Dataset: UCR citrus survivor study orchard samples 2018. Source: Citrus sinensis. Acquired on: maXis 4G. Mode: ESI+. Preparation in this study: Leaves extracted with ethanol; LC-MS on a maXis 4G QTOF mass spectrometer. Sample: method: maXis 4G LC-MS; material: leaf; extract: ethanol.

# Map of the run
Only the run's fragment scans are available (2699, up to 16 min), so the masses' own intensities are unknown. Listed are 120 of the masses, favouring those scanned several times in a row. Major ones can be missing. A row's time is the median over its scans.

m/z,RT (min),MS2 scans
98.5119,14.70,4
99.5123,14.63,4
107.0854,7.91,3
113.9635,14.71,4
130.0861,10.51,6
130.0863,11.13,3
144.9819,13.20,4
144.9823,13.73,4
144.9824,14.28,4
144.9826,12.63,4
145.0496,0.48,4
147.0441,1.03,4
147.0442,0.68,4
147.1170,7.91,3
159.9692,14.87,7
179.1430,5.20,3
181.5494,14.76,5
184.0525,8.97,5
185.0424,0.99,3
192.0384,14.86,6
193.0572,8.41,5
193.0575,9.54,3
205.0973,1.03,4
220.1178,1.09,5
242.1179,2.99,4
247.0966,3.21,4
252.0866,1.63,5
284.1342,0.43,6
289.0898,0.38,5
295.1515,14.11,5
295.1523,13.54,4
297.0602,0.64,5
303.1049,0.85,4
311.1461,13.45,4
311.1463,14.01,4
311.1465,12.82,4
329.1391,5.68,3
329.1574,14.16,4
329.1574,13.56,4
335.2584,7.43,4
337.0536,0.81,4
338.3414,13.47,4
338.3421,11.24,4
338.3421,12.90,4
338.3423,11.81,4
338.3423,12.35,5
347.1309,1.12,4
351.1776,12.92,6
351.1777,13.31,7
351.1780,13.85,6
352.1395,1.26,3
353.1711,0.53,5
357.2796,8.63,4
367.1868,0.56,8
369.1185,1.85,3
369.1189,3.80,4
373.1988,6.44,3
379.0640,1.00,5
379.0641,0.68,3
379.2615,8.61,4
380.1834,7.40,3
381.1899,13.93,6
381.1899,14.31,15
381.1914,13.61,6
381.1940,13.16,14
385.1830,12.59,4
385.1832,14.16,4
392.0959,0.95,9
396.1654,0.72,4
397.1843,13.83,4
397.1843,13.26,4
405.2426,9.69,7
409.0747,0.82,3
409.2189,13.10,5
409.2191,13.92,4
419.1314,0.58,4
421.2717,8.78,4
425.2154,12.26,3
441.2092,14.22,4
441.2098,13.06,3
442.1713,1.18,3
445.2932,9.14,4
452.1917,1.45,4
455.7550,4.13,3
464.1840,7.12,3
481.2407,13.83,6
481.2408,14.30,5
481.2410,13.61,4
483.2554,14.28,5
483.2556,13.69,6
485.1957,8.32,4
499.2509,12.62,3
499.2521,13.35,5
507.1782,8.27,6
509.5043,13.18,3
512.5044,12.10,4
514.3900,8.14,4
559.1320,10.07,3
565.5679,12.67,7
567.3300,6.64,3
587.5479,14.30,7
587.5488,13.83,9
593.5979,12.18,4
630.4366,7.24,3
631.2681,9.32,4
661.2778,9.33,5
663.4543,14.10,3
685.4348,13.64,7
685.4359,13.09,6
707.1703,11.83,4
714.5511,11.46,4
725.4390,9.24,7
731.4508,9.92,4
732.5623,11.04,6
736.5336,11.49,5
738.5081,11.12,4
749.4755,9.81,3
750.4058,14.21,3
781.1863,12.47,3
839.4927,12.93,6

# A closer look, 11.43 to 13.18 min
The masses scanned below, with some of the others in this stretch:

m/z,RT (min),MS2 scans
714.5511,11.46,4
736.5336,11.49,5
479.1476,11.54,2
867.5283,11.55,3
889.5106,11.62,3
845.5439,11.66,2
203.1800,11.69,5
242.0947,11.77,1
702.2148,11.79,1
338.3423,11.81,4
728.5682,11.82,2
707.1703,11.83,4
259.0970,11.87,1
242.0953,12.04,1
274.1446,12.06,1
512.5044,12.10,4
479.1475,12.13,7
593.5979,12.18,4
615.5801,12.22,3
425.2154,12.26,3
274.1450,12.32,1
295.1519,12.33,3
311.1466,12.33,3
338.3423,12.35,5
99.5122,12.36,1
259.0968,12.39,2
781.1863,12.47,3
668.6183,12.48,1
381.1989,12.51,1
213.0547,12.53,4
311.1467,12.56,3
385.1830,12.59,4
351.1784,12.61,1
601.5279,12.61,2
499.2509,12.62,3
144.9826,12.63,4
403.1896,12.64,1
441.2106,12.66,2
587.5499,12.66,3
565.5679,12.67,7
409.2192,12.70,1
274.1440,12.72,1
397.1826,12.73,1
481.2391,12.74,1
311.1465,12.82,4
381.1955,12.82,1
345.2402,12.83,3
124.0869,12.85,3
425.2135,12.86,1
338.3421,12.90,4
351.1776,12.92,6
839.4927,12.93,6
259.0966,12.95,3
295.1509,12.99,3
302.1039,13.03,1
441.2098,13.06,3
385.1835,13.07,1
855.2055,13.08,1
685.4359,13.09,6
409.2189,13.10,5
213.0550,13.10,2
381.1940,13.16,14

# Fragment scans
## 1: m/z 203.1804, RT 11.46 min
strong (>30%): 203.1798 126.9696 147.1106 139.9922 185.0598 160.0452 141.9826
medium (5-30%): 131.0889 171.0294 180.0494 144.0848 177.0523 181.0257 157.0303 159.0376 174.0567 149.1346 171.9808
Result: Best ion formula, uncertain: C15H23+. This scan alone may not settle the call. Much of the strong signal is not assigned to this ion.

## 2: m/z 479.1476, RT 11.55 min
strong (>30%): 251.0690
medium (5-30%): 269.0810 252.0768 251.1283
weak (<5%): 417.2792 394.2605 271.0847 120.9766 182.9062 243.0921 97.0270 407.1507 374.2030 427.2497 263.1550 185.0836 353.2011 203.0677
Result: The ion is C28H24NaO6+. (p = 0.99).
Peak assignments:
  251.0690 = C14H12NaO3+
  252.0768 = C14H13NaO3+•
  269.0810 = C16H13O4+

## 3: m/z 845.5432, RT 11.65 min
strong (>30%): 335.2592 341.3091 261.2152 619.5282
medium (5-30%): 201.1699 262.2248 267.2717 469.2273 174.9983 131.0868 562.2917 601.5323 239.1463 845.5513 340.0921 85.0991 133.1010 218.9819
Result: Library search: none. No formula scored well. Low-mass fragments fit 133.1010 C10H13+.

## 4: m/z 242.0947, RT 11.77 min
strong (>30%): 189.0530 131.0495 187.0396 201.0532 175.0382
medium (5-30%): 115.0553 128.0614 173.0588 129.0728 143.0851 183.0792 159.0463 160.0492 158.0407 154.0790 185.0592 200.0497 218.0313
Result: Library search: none. No formula scored well.

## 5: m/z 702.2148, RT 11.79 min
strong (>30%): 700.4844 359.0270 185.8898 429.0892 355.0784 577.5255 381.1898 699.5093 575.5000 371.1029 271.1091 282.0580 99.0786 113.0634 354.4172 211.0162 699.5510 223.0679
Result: Likely siloxane background ion. This scan alone may not settle the call. (p = 0.93)

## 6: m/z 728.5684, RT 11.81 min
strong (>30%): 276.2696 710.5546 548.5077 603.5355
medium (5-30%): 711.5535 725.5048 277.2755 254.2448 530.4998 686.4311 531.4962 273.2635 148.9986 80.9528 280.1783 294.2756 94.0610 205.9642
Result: The ion is C41H78NO9+. (p = 0.95). Likely class: Sphingolipids.
Peak assignments:
  276.2696 = C19H34N+
  531.4962 = C32H67O5+
  603.5355 = C39H71O4+
  710.5546 = C41H76NO8+

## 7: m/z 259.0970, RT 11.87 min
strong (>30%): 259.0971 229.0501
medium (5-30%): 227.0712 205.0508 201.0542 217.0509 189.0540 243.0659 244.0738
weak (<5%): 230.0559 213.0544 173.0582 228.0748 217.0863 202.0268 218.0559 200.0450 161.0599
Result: The ion is C15H15O4+. (p = 1.00). Likely class: Coumarins and derivatives.
Peak assignments:
  161.0599 = C10H9O2+
  189.0540 = C11H9O3+
  201.0542 = C12H9O3+
  213.0544 = C13H9O3+
  217.0863 = C13H13O3+
  227.0712 = C14H11O3+
  229.0501 = C13H9O4+
  243.0659 = C14H11O4+
  244.0738 = C14H12O4+•
  259.0971 = precursor

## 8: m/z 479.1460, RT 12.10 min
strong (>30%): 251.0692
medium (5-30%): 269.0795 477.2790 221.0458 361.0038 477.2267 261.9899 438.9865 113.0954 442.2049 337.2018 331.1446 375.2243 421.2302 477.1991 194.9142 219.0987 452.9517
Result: Best ion formula, uncertain: C28H24NaO6+. This scan alone may not settle the call. (p = 0.89).
Peak assignments:
  113.0954 = C7H13O+
  269.0795 = C14H14NaO4+

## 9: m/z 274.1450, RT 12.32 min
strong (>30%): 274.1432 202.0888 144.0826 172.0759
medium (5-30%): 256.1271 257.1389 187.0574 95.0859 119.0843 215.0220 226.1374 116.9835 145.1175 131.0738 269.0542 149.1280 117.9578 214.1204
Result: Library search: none. No formula scored well. Low-mass fragments fit 95.0859 C7H11+.

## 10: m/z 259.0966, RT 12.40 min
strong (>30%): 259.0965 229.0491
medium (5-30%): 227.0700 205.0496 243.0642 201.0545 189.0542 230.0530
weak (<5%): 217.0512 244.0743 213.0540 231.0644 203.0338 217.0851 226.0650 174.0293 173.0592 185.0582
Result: The ion is C15H15O4+. (p = 1.00). Likely class: Coumarins and derivatives.
Peak assignments:
  173.0592 = C11H9O2+
  189.0542 = C11H9O3+
  201.0545 = C12H9O3+
  203.0338 = C11H7O4+
  205.0496 = C11H9O4+
  213.0540 = C13H9O3+
  217.0851 = C13H13O3+
  227.0700 = C14H11O3+
  229.0491 = C13H9O4+
  231.0644 = C13H11O4+
  243.0642 = C14H11O4+
  244.0743 = C14H12O4+•
  259.0965 = precursor

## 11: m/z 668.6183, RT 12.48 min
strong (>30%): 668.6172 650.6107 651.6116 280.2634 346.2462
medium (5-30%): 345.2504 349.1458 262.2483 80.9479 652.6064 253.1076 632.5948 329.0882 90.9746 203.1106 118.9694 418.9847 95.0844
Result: Tentatively the lipid Cer 41:1;O4 (C41H81NO5, [M+H]+).

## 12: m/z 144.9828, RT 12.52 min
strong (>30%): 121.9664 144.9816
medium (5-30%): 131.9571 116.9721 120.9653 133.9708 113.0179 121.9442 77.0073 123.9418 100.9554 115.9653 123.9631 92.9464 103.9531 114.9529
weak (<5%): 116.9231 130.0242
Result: Likely inorganic or metal-containing ion. (p = 0.80)

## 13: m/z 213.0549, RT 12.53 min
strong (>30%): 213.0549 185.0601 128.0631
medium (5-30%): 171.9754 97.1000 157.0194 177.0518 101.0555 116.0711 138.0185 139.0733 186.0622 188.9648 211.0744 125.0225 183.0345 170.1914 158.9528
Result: Best ion formula, uncertain: C13H9O3+.

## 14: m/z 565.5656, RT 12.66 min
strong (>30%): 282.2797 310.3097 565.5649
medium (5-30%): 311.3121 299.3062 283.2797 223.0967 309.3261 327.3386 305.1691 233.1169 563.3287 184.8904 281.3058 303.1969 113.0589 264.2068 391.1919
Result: Tentatively N-[2-(hexadecanoylamino)ethyl]octadecanamide, CCCCCCCCCCCCCCCCCC(=O)NCCNC(=O)CCCCCCCCCCCCCCC or a related isomer (C36H72N2O2, [M+H]+). This scan alone may not settle the call. (p = 0.69).
Peak assignments:
  113.0589 = C6H9O2+
  282.2797 = C18H36NO+
  299.3062 = C18H39N2O+
  309.3261 = C20H41N2+
  310.3097 = C20H40NO+
  327.3386 = C20H43N2O+
  565.5649 = precursor

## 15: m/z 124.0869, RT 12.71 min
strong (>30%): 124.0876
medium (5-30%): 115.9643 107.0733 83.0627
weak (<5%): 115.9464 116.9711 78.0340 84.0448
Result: Best ion formula, uncertain: C6H10N3+.

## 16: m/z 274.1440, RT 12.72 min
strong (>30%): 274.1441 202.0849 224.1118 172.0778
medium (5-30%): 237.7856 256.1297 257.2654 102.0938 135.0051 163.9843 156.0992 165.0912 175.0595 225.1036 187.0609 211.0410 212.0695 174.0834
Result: Best ion formula, uncertain: C16H20NO3+.

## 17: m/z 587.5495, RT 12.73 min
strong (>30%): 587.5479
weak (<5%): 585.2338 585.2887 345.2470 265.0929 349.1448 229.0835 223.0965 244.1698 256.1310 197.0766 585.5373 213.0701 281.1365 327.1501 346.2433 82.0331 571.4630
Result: Comes out with scan 14, and the two masses fit one molecule, C36H72N2O2, as [M+H]+ there and [M+Na]+ here. The ion is then C36H72N2NaO2+.

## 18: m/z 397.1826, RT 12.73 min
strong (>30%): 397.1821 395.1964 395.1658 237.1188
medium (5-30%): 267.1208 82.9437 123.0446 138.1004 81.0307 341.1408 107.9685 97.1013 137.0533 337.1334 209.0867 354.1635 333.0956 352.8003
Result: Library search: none. No formula scored well. Low-mass fragments fit 123.0446 C7H7O2+, 97.1013 C7H13+.

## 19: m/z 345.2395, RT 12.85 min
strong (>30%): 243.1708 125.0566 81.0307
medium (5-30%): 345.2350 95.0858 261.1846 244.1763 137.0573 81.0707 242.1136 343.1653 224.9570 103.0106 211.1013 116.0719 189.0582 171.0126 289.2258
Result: Best ion formula, uncertain: C20H34NaO3+.

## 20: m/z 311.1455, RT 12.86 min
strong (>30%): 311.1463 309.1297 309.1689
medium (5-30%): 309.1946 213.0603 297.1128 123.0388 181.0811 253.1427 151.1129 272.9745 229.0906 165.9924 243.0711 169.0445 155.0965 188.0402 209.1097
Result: Best ion formula, uncertain: C14H24NaO6+. This scan alone may not settle the call. Much of the strong signal is not assigned to this ion.

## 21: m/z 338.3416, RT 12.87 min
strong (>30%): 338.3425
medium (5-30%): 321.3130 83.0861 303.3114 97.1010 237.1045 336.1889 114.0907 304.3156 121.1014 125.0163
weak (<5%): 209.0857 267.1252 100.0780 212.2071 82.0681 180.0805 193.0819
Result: Best ion formula, uncertain: C22H44NO+.

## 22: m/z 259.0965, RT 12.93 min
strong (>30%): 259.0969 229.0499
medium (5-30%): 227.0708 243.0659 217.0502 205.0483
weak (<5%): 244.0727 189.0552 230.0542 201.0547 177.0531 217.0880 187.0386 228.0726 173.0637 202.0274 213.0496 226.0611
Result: Likely formula C15H14O4 ([M+H]+, ion C15H15O4+). (p = 0.89).
Peak assignments:
  187.0386 = C11H7O3+
  189.0552 = C11H9O3+
  201.0547 = C12H9O3+
  217.0502 = C12H9O4+
  227.0708 = C14H11O3+
  229.0499 = C13H9O4+
  243.0659 = C14H11O4+
  244.0727 = C14H12O4+•
  259.0969 = precursor
Possible structures for C15H14O4 [M+H]+ (probability):
  Xanthoxyletin, COc1c2c(cc3oc(=O)ccc13)OC(C)(C)C=C2 0.24
  5-Methoxyseselin, COc1cc2c(c3oc(=O)ccc13)C=CC(C)(C)O2 0.07
  something else 0.69

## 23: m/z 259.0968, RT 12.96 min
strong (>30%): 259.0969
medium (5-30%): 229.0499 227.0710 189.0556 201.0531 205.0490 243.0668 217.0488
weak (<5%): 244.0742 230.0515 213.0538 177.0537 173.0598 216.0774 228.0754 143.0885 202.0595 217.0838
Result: The ion is C15H15O4+. (p = 1.00). Likely class: Coumarins and derivatives.
Peak assignments:
  173.0598 = C11H9O2+
  189.0556 = C11H9O3+
  205.0490 = C11H9O4+
  213.0538 = C13H9O3+
  217.0488 = C12H9O4+
  227.0710 = C14H11O3+
  229.0499 = C13H9O4+
  244.0742 = C14H12O4+•
  259.0969 = precursor

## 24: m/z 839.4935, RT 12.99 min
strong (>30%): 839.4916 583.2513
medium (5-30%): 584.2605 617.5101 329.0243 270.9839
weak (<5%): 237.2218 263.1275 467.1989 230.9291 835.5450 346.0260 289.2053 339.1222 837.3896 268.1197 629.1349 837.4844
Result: The ion is C46H72NaO12+. (p = 0.90).
Peak assignments:
  237.2218 = C16H29O+
  263.1275 = C15H19O4+
  583.2513 = C30H40NaO10+
  584.2605 = C30H41NaO10+•

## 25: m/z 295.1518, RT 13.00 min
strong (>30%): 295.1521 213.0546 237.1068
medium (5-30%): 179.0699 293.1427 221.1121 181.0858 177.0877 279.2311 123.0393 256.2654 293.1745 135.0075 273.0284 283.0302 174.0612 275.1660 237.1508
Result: Best ion formula, uncertain: C14H24NaO5+. This scan alone may not settle the call. Much of the strong signal is not assigned to this ion.

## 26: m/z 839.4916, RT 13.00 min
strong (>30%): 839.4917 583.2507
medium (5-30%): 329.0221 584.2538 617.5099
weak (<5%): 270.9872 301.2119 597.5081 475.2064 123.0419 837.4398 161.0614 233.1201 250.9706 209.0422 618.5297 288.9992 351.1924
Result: Best ion formula, uncertain: C46H72NaO12+. (p = 0.86).
Peak assignments:
  123.0419 = C5H8NaO2+
  209.0422 = C8H10NaO5+
  351.1924 = C21H28NaO3+
  583.2507 = C30H40NaO10+
  839.4917 = precursor

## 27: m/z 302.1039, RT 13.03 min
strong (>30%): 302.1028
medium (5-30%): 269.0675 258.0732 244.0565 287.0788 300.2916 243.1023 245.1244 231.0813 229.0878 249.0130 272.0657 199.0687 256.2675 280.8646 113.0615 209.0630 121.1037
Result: Best ion formula, uncertain: C16H16NO5+. This scan alone may not settle the call.

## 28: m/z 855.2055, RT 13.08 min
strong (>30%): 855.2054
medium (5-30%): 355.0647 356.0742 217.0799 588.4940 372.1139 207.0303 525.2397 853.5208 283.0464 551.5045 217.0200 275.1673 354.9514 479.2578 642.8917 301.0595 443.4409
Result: Likely siloxane background ion. This scan alone may not settle the call. (p = 0.93)

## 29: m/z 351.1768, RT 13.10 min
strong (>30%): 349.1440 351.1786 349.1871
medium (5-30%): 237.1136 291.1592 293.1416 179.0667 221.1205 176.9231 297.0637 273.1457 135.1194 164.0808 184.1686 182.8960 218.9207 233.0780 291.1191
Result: Best ion formula, uncertain: C17H28NaO6+. This scan alone may not settle the call. Much of the strong signal is not assigned to this ion.

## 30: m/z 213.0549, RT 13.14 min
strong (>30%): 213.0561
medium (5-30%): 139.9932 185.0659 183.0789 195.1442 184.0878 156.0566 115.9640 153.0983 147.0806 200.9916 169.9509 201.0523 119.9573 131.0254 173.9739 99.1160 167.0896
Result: Best ion formula, uncertain: C13H9O3+. This scan alone may not settle the call.

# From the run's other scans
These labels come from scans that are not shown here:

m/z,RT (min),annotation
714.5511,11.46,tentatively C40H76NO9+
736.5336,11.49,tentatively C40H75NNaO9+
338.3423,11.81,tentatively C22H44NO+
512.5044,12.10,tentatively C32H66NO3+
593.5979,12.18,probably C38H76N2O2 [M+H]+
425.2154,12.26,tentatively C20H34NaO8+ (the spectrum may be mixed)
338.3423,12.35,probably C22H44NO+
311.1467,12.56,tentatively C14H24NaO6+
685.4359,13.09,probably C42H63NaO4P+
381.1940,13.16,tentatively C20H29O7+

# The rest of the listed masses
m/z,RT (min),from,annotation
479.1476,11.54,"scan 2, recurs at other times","C28H24NaO6+ (perhaps background, or a peak's tail)"
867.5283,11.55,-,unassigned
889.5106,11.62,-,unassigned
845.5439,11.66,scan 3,unassigned
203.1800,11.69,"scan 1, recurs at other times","tentatively C15H23+ (the spectrum may be mixed) (perhaps background, or a peak's tail)"
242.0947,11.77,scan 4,unassigned
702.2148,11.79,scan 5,probably a siloxane background ion
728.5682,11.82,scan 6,C41H78NO9+
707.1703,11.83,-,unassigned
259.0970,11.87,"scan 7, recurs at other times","C15H15O4+ (perhaps background, or a peak's tail)"
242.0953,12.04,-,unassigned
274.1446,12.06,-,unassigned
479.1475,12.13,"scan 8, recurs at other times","tentatively C28H24NaO6+ (perhaps background, or a peak's tail)"
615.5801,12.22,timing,probably [M+Na]+ of the molecule that gives 593.5979 (C38H76N2O2)
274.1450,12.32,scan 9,unassigned
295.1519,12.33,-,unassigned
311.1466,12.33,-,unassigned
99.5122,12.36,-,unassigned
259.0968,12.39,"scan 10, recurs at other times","C15H15O4+ (perhaps background, or a peak's tail)"
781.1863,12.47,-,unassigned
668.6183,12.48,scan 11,"tentatively Cer 41:1;O4, C41H81NO5 [M+H]+"
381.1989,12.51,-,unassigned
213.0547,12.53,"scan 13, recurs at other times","tentatively C13H9O3+ (perhaps background, or a peak's tail)"
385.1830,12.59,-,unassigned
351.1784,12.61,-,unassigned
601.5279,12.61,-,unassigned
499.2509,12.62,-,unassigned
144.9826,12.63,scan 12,probably an inorganic or metal-containing ion
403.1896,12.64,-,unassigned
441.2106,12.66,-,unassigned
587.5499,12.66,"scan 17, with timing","probably [M+Na]+ of the molecule that gives 565.5679 (tentatively N-[2-(hexadecanoylamino)ethyl]octadecanamide or an isomer), usually a lab contaminant"
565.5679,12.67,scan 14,"tentatively N-[2-(hexadecanoylamino)ethyl]octadecanamide or an isomer, C36H72N2O2 [M+H]+, usually a lab contaminant"
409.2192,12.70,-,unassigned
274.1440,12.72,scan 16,tentatively C16H20NO3+
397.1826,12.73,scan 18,unassigned
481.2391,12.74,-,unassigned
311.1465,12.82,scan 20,tentatively C14H24NaO6+ (the spectrum may be mixed)
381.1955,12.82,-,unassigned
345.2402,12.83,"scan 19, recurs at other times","tentatively C20H34NaO3+ (perhaps background, or a peak's tail)"
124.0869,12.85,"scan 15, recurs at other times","tentatively C6H10N3+ (perhaps background, or a peak's tail)"
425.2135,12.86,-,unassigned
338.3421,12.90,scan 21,tentatively C22H44NO+
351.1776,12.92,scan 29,tentatively C17H28NaO6+ (the spectrum may be mixed)
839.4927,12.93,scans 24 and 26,C46H72NaO12+
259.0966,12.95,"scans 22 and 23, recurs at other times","probably C15H14O4 [M+H]+ (perhaps background, or a peak's tail)"
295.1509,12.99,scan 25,tentatively C14H24NaO5+ (the spectrum may be mixed)
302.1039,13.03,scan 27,tentatively C16H16NO5+
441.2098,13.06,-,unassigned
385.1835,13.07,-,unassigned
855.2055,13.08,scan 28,probably a siloxane background ion
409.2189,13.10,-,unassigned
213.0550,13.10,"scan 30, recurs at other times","tentatively C13H9O3+ (perhaps background, or a peak's tail)"

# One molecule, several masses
- At 12.18 min, 2 masses probably come from one molecule, C38H76N2O2: 593.5979 [M+H]+ and 615.5801 [M+Na]+.
- At 12.67 min, 2 masses probably come from one molecule, tentatively N-[2-(hexadecanoylamino)ethyl]octadecanamide or an isomer (C36H72N2O2), usually a lab contaminant: 565.5679 [M+H]+ and 587.5499 [M+Na]+.